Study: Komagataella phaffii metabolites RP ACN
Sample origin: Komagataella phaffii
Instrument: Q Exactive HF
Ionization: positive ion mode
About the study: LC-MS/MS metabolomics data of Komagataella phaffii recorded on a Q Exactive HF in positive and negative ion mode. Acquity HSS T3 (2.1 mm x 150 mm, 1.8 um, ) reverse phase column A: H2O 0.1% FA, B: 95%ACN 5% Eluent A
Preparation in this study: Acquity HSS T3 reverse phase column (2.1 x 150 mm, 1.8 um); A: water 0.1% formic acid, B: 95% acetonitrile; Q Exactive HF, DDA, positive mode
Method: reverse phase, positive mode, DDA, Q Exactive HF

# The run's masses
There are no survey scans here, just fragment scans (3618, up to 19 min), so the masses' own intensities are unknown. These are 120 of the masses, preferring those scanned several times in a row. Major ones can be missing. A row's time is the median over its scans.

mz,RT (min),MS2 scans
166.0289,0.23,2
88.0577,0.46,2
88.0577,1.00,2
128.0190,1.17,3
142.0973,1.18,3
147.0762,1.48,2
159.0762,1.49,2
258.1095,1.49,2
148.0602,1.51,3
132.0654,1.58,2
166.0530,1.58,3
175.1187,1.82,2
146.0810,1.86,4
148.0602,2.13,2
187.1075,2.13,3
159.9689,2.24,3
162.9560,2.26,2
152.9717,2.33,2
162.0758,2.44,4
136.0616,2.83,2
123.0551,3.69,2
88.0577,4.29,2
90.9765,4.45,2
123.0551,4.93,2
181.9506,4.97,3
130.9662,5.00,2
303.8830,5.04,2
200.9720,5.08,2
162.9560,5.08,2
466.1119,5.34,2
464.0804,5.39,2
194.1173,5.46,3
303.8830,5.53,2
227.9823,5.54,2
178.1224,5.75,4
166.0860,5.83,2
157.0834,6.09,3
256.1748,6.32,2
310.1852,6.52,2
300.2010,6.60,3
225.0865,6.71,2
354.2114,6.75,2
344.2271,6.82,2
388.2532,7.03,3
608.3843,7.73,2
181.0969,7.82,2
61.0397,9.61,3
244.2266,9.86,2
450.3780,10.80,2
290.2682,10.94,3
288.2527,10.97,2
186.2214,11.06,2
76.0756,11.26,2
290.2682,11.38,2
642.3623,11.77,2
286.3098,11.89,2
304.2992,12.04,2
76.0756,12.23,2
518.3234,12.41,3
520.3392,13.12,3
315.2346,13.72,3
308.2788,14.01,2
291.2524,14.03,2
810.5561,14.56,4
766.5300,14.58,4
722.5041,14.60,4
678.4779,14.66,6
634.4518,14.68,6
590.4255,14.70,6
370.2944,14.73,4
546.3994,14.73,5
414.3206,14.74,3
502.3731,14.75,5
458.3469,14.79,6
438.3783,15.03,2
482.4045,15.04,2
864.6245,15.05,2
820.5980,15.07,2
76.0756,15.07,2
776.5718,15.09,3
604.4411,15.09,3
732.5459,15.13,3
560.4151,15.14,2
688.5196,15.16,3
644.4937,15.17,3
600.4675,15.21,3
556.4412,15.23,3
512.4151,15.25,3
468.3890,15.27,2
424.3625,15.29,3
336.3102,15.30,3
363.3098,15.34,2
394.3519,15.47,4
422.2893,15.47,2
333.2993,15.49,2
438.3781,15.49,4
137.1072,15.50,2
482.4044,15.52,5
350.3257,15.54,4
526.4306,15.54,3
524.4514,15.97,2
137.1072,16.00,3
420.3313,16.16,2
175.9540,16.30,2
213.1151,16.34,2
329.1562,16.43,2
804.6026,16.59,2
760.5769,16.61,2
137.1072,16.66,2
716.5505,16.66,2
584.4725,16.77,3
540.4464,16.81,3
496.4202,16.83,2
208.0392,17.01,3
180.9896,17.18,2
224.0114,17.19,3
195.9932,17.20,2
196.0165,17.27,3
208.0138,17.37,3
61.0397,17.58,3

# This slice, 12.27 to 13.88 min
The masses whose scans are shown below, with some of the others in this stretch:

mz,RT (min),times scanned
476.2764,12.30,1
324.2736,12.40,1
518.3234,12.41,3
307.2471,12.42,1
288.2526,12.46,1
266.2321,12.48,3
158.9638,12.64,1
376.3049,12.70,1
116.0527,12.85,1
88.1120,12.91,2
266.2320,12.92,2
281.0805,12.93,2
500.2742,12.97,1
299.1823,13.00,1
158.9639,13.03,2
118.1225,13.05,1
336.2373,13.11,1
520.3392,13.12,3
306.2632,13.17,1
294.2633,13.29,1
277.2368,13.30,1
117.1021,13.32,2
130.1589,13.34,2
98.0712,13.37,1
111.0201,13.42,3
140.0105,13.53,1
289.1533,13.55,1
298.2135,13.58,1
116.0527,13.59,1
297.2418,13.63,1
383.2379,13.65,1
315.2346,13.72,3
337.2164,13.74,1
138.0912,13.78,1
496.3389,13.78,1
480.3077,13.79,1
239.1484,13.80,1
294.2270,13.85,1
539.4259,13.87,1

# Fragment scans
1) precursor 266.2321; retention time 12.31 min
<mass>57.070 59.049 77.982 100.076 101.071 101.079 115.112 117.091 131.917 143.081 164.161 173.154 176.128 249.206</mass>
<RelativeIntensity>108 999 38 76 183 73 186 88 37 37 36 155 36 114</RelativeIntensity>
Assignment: [M+NH4]+ of C13H28O4; a weak lead is Tri(propylene glycol) butyl ether, CCCCOCC(C)OCC(C)OCC(C)O or something close to it. Likely class: Organooxygen compounds.
Ranked candidates for C13H28O4 [M+NH4]+:
  Tri(propylene glycol) butyl ether, CCCCOCC(C)OCC(C)OCC(C)O, p=31%
  3-[3-(3-butoxypropoxy)propoxy]propan-1-ol, CCCCOCCCOCCCOCCCO, p=14%
  other, p=55%
Peaks:
  57.070 C4H9+
  59.049 C3H7O+
  115.112 C7H15O+
  117.091 C6H13O2+
  173.154 C10H21O2+
  249.206 C13H29O4+ (loss of NH3)

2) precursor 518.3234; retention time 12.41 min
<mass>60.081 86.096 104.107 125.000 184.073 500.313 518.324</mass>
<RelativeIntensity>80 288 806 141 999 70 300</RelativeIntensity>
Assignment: Lipid: LPC 18:3 (C26H48NO7P, [M+H]+). The chain is known only by its carbons and double bonds.
Peaks:
  60.081 C3H10N+
  86.096 C5H12N+
  104.107 C5H14NO+
  125.000 C2H6O4P+
  184.073 C5H15NO4P+
  500.313 C26H47NO6P+ (loss of H2O)
  518.324 precursor

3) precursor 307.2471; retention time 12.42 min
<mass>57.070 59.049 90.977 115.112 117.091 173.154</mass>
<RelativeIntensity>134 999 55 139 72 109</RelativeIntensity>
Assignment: Likely formula C16H34O5 ([M+H]+, ion C16H35O5+). Likely class: Organooxygen compounds.
Peaks:
  57.070 C4H9+
  59.049 C3H7O+
  115.112 C7H15O+ (loss of C9H20O4)
  117.091 C6H13O2+ (loss of C10H22O3)
  173.154 C10H21O2+ (loss of C6H14O3)

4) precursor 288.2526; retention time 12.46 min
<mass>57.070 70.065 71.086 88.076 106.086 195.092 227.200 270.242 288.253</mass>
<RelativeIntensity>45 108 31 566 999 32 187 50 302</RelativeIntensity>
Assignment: Level 2: Lauryl diethanolamide | C16H33NO3 | [M+H]+ | CCCCCCCCCCCC(=O)N(CCO)CCO The spectrum does not place double bonds or branches. Class: Lipids and lipid-like molecules / Fatty Acyls.
Peaks:
  57.070 C4H9+
  70.065 C4H8N+
  71.086 C5H11+
  88.076 C4H10NO+
  106.086 C4H12NO2+ (loss of C12H22O)
  227.200 C14H27O2+ (loss of C2H7NO)
  270.242 C16H32NO2+ (loss of H2O)
  288.253 precursor

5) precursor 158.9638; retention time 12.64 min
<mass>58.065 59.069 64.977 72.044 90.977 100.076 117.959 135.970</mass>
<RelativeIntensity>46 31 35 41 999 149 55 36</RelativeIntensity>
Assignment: Likely salt cluster ion.

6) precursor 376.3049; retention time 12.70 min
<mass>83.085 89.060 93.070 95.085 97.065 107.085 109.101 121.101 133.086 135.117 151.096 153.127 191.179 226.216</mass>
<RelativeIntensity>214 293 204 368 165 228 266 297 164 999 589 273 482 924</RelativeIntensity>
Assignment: The ion is C20H42NO5+.
Peaks:
  83.085 C6H11+
  93.070 C7H9+
  95.085 C7H11+
  97.065 C6H9O+
  107.085 C8H11+
  109.101 C8H13+
  121.101 C9H13+
  135.117 C10H15+
  151.096 C6H15O4+
  153.127 C10H17O+
  191.179 C14H23+
  226.216 C14H28NO+ (loss of C6H14O4)

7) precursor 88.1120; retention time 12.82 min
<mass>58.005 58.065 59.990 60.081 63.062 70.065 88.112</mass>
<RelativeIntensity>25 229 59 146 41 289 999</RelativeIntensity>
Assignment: Likely formula C5H13N ([M+H]+, ion C5H14N+).

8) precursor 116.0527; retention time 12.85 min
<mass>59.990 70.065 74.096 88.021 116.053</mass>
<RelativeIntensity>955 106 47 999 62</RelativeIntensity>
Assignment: Likely formula C5H9NS ([M+H]+, ion C5H10NS+).
Ranked candidates for C5H9NS [M+H]+:
  Butyl isothiocyanate, CCCCN=C=S, p=18%
  butyl thiocyanate, CCCCSC#N, p=7%
  2-isothiocyanatobutane, CCC(C)N=C=S, p=5%
  other, p=70%
Peaks:
  59.990 CH2NS+ (loss of C4H8)
  70.065 C4H8N+ (loss of CH2S)
  88.021 C3H6NS+ (loss of C2H4)
  116.053 precursor

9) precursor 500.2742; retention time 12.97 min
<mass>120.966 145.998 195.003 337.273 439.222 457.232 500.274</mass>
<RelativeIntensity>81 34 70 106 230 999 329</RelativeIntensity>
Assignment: A weak lead: LPE 18:2, C23H44NO7P, [M+Na]+.
Peaks:
  195.003 C3H9NaO6P+
  337.273 C21H37O3+ (loss of C2H7NNaO4P)
  439.222 C21H37NaO6P+ (loss of C2H7NO)
  457.232 C21H39NaO7P+ (loss of C2H5N)
  500.274 precursor

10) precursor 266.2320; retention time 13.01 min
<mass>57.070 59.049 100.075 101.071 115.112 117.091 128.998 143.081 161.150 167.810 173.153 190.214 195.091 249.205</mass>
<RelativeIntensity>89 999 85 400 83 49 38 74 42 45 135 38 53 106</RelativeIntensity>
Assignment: Likely formula C13H28O4 ([M+NH4]+, ion C13H32NO4+). Likely class: Organooxygen compounds.
Ranked candidates for C13H28O4 [M+NH4]+:
  3-[3-(3-butoxypropoxy)propoxy]propan-1-ol, CCCCOCCCOCCCOCCCO, p=47%
  Tri(propylene glycol) butyl ether, CCCCOCC(C)OCC(C)OCC(C)O, p=14%
  2-[2-(2-butoxypropoxy)propoxy]propan-1-ol, CCCCOC(C)COC(C)COC(C)CO, p=5%
  other, p=34%
Peaks:
  57.070 C4H9+
  59.049 C3H7O+
  115.112 C7H15O+
  117.091 C6H13O2+
  173.153 C10H21O2+
  249.205 C13H29O4+ (loss of NH3)

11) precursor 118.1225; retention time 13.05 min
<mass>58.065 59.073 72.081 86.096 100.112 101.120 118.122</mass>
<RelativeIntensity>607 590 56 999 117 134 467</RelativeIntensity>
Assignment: The ion is C6H16NO+.
Ranked candidates for C6H15NO [M+H]+:
  N,N-diethylethanamine oxide, CC[N+]([O-])(CC)CC, p=10%
  other, p=90%
Peaks:
  58.065 C3H8N+ (loss of C3H8O)
  72.081 C4H10N+ (loss of C2H6O)
  86.096 C5H12N+ (loss of CH4O)
  100.112 C6H14N+ (loss of H2O)
  118.122 precursor

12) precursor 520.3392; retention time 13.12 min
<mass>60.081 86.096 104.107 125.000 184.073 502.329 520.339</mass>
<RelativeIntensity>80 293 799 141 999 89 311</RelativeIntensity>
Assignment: Fragments are those of a lysophosphatidylcholine. Mass fits LPC 18:2, C26H50NO7P, as [M+H]+.
Peaks:
  60.081 C3H10N+
  86.096 C5H12N+
  104.107 C5H14NO+
  125.000 C2H6O4P+
  184.073 C5H15NO4P+
  502.329 C26H49NO6P+ (loss of H2O)
  520.339 precursor

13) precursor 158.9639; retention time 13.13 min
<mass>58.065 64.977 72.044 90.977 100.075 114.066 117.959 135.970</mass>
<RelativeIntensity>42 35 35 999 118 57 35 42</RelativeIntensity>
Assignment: Likely salt cluster ion.

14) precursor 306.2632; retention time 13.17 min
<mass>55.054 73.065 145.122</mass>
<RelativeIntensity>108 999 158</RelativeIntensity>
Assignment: Best ion formula, uncertain: C16H36NO4+.
Peaks:
  55.054 C4H7+
  73.065 C4H9O+
  145.122 C8H17O2+ (loss of C8H19NO2)

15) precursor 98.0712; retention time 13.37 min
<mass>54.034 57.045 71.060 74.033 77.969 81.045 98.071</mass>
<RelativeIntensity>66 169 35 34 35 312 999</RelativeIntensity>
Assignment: The ion is C4H8N3+.
Peaks:
  54.034 C3H4N+ (loss of CH4N2)
  57.045 C2H5N2+ (loss of C2H3N)
  71.060 C3H7N2+ (loss of HCN)
  81.045 C4H5N2+ (loss of NH3)
  98.071 precursor

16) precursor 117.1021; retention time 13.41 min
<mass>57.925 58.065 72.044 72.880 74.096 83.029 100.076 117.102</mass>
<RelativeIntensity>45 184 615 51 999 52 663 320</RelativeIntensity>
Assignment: [M+H]+ of C5H12N2O, probably 1,1-diethylurea, CCN(CC)C(N)=O. Likely class: Organic carbonic acids and derivatives.
Ranked candidates for C5H12N2O [M+H]+:
  1,1-diethylurea, CCN(CC)C(N)=O, p=74%
  other, p=26%
Peaks:
  58.065 C3H8N+ (loss of C2H5NO)
  72.044 C3H6NO+ (loss of C2H7N)
  74.096 C4H12N+ (loss of HNCO)
  100.076 C5H10NO+ (loss of NH3)
  117.102 precursor

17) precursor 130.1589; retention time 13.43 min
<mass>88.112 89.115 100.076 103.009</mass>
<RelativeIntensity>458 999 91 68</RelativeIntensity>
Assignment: The ion is C8H20N+. Much of the strong signal is not assigned to this ion.

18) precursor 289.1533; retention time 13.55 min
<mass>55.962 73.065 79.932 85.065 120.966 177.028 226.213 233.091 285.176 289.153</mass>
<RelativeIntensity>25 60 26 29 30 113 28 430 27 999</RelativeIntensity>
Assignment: Likely formula C12H27O4P ([M+Na]+, ion C12H27NaO4P+). Likely class: Organic phosphoric acids and derivatives.
Ranked candidates for C12H27O4P [M+Na]+:
  Triisobutyl phosphate, CC(C)COP(=O)(OCC(C)C)OCC(C)C, p=27%
  Tributyl phosphate, CCCCOP(=O)(OCCCC)OCCCC, p=6%
  other, p=67%
Peaks:
  73.065 C4H9O+
  85.065 C5H9O+
  177.028 C4H11NaO4P+ (loss of C8H16)
  233.091 C8H19NaO4P+ (loss of C4H8)
  289.153 precursor

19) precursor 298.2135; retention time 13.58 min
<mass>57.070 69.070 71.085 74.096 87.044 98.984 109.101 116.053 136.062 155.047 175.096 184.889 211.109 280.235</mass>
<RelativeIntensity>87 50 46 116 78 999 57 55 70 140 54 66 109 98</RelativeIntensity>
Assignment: Likely formula C13H29O4P ([M+NH4]+, ion C13H33NO4P+). Likely class: Organic phosphoric acids and derivatives.
Peaks:
  57.070 C4H9+
  69.070 C5H9+
  71.085 C5H11+
  98.984 H4O4P+ (loss of C13H29N)
  109.101 C8H13+
  155.047 C4H12O4P+ (loss of C9H21N)
  211.109 C8H20O4P+ (loss of C5H13N)

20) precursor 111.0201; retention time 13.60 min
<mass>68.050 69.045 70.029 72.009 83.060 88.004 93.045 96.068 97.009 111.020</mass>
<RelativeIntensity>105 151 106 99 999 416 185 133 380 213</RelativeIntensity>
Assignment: No formula scored well. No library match.

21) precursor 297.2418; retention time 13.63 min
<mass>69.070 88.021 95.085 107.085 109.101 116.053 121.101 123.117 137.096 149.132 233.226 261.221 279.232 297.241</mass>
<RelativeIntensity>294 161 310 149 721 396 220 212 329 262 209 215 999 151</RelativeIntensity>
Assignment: Likely formula C18H32O3 ([M+H]+, ion C18H33O3+).
Peaks:
  69.070 C5H9+
  95.085 C7H11+
  107.085 C8H11+ (loss of C10H22O3)
  109.101 C8H13+ (loss of C10H20O3)
  121.101 C9H13+ (loss of C9H20O3)
  123.117 C9H15+ (loss of C9H18O3)
  137.096 C9H13O+ (loss of C9H20O2)
  149.132 C11H17+ (loss of C7H16O3)
  233.226 C17H29+ (loss of CH2O2 + H2O)
  261.221 C18H29O+ (loss of 2 H2O)
  279.232 C18H31O2+ (loss of H2O)
  297.241 precursor

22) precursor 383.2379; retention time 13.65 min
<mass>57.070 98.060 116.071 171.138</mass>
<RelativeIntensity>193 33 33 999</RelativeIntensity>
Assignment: Low-mass fragments fit 171.138 C10H19O2+, 57.070 C4H9+. Tentative formulas, best first: C16H35N2O8+, score 0.31. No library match.

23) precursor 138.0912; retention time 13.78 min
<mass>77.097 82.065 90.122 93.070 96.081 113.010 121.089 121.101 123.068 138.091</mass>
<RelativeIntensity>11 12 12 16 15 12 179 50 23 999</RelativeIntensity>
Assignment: The ion is C8H12NO+.
Ranked candidates for C8H12NO [M]+:
  1-hydroxy-3,4,5-trimethylpyridin-1-ium, Cc1c[n+](O)cc(C)c1C, p=24%
  1-hydroxy-2,4,6-trimethylpyridin-1-ium, Cc1cc(C)[n+](O)c(C)c1, p=8%
  1-hydroxy-2,3,4-trimethylpyridin-1-ium, Cc1cc[n+](O)c(C)c1C, p=5%
  1-hydroxy-2,4,5-trimethylpyridin-1-ium, Cc1cc(C)[n+](O)cc1C, p=4%
  other, p=59%
Peaks:
  82.065 C5H8N+ (loss of C3H4O)
  93.070 C7H9+ (loss of CH3NO)
  96.081 C6H10N+ (loss of C2H2O)
  121.089 C8H11N+•
  123.068 C7H9NO+•
  138.091 precursor

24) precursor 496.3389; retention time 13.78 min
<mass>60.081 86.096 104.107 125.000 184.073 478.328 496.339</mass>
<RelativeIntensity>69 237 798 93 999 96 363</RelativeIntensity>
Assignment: LPC 16:0, C24H50NO7P, [M+H]+; lysophosphatidylcholine by its class-specific fragments. Branching and the place of the chain on the backbone are not determined.
Peaks:
  60.081 C3H10N+
  86.096 C5H12N+
  104.107 C5H14NO+
  125.000 C2H6O4P+
  184.073 C5H15NO4P+
  478.328 C24H49NO6P+ (loss of H2O)
  496.339 precursor

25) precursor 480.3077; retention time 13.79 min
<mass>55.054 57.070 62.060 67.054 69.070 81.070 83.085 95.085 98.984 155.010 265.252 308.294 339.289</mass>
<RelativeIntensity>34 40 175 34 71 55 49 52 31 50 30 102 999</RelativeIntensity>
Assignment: Level 3: LPE 18:1 | C23H46NO7P | [M+H]+. The chain is known only by its carbons and double bonds.
Peaks:
  57.070 C4H9+
  62.060 C2H8NO+
  69.070 C5H9+
  81.070 C6H9+
  83.085 C6H11+
  95.085 C7H11+
  155.010 C3H8O5P+
  308.294 C20H38NO+ (loss of C3H9O6P)
  339.289 C21H39O3+ (loss of C2H8NO4P)

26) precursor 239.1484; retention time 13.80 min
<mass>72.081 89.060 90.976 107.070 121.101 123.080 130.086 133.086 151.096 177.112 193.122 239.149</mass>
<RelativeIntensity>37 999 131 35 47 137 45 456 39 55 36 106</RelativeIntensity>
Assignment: [M+H]+ of C10H22O6; probably pentaethylene glycol, OCCOCCOCCOCCOCCO or a near isomer.
Ranked candidates for C10H22O6 [M+H]+:
  pentaethylene glycol, OCCOCCOCCOCCOCCO, p=29%
  other, p=71%
Peaks:
  89.060 C4H9O2+ (loss of C6H14O4)
  121.101 C9H13+
  123.080 C8H11O+
  133.086 C6H13O3+ (loss of C4H10O3)
  177.112 C8H17O4+ (loss of C2H6O2)
  239.149 precursor

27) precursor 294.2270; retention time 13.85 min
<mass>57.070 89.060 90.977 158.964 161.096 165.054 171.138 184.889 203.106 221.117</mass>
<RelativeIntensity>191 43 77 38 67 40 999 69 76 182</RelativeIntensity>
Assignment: The ion is C14H32NO5+. Much of the strong signal is not assigned to this ion.

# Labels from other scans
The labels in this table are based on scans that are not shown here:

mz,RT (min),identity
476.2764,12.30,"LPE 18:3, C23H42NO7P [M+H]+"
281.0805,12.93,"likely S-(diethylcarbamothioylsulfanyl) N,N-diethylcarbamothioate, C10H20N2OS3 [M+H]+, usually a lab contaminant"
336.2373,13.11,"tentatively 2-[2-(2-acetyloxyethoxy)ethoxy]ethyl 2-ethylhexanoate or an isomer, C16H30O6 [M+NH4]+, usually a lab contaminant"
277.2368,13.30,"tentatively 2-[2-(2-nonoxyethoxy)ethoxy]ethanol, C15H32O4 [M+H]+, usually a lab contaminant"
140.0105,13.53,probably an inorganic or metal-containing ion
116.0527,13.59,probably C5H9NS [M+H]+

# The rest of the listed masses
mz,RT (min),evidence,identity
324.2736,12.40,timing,probably [M+NH4]+ of the molecule that gives 307.2471 (C16H34O5)
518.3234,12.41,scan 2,"LPC 18:3, C26H48NO7P [M+H]+"
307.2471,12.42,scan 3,probably C16H34O5 [M+H]+
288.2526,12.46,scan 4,"putatively Lauryl diethanolamide or an isomer, C16H33NO3 [M+H]+, usually a lab contaminant"
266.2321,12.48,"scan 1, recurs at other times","tentatively Tri(propylene glycol) butyl ether or an isomer, C13H28O4 [M+NH4]+, usually a lab contaminant (perhaps background, or a peak's tail)"
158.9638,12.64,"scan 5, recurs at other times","probably a salt cluster ion (perhaps background, or a peak's tail)"
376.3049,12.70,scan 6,C20H42NO5+
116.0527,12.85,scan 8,probably C5H9NS [M+H]+
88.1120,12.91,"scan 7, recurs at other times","probably C5H13N [M+H]+ (perhaps background, or a peak's tail)"
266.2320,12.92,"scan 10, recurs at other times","probably C13H28O4 [M+NH4]+ (perhaps background, or a peak's tail)"
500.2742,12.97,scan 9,"tentatively LPE 18:2, C23H44NO7P [M+Na]+"
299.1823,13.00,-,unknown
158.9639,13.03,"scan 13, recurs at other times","probably a salt cluster ion (perhaps background, or a peak's tail)"
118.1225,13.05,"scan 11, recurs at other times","C6H16NO+ (perhaps background, or a peak's tail)"
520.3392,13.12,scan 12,"LPC 18:2, C26H50NO7P [M+H]+"
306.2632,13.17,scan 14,tentatively C16H36NO4+
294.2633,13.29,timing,"probably [M+NH4]+ of the molecule that gives 277.2368 (tentatively 2-[2-(2-nonoxyethoxy)ethoxy]ethanol), usually a lab contaminant"
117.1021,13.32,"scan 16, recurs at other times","likely 1,1-diethylurea, C5H12N2O [M+H]+, usually a lab contaminant (perhaps background, or a peak's tail)"
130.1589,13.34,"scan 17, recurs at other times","probably C8H20N+ (the spectrum may be mixed) (perhaps background, or a peak's tail)"
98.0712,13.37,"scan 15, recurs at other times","C4H8N3+ (perhaps background, or a peak's tail)"
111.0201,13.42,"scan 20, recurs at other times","unknown (perhaps background, or a peak's tail)"
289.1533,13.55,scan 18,probably C12H27O4P [M+Na]+
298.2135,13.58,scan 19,probably C13H29O4P [M+NH4]+
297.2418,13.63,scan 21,probably C18H32O3 [M+H]+
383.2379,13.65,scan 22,unknown
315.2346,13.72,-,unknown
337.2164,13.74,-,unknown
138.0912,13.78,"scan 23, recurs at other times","C8H12NO+ (perhaps background, or a peak's tail)"
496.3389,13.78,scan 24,"LPC 16:0, C24H50NO7P [M+H]+"
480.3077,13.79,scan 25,"LPE 18:1, C23H46NO7P [M+H]+"
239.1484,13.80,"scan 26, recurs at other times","likely pentaethylene glycol or an isomer, C10H22O6 [M+H]+, usually a lab contaminant (perhaps background, or a peak's tail)"
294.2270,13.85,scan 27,probably C14H32NO5+ (the spectrum may be mixed)
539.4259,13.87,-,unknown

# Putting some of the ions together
- At 12.42 min, 2 masses probably come from one molecule, C16H34O5: 307.2471 [M+H]+ and 324.2736 [M+NH4]+.
- At 13.30 min, 2 masses probably come from one molecule, tentatively 2-[2-(2-nonoxyethoxy)ethoxy]ethanol (C15H32O4), usually a lab contaminant: 277.2368 [M+H]+ and 294.2633 [M+NH4]+.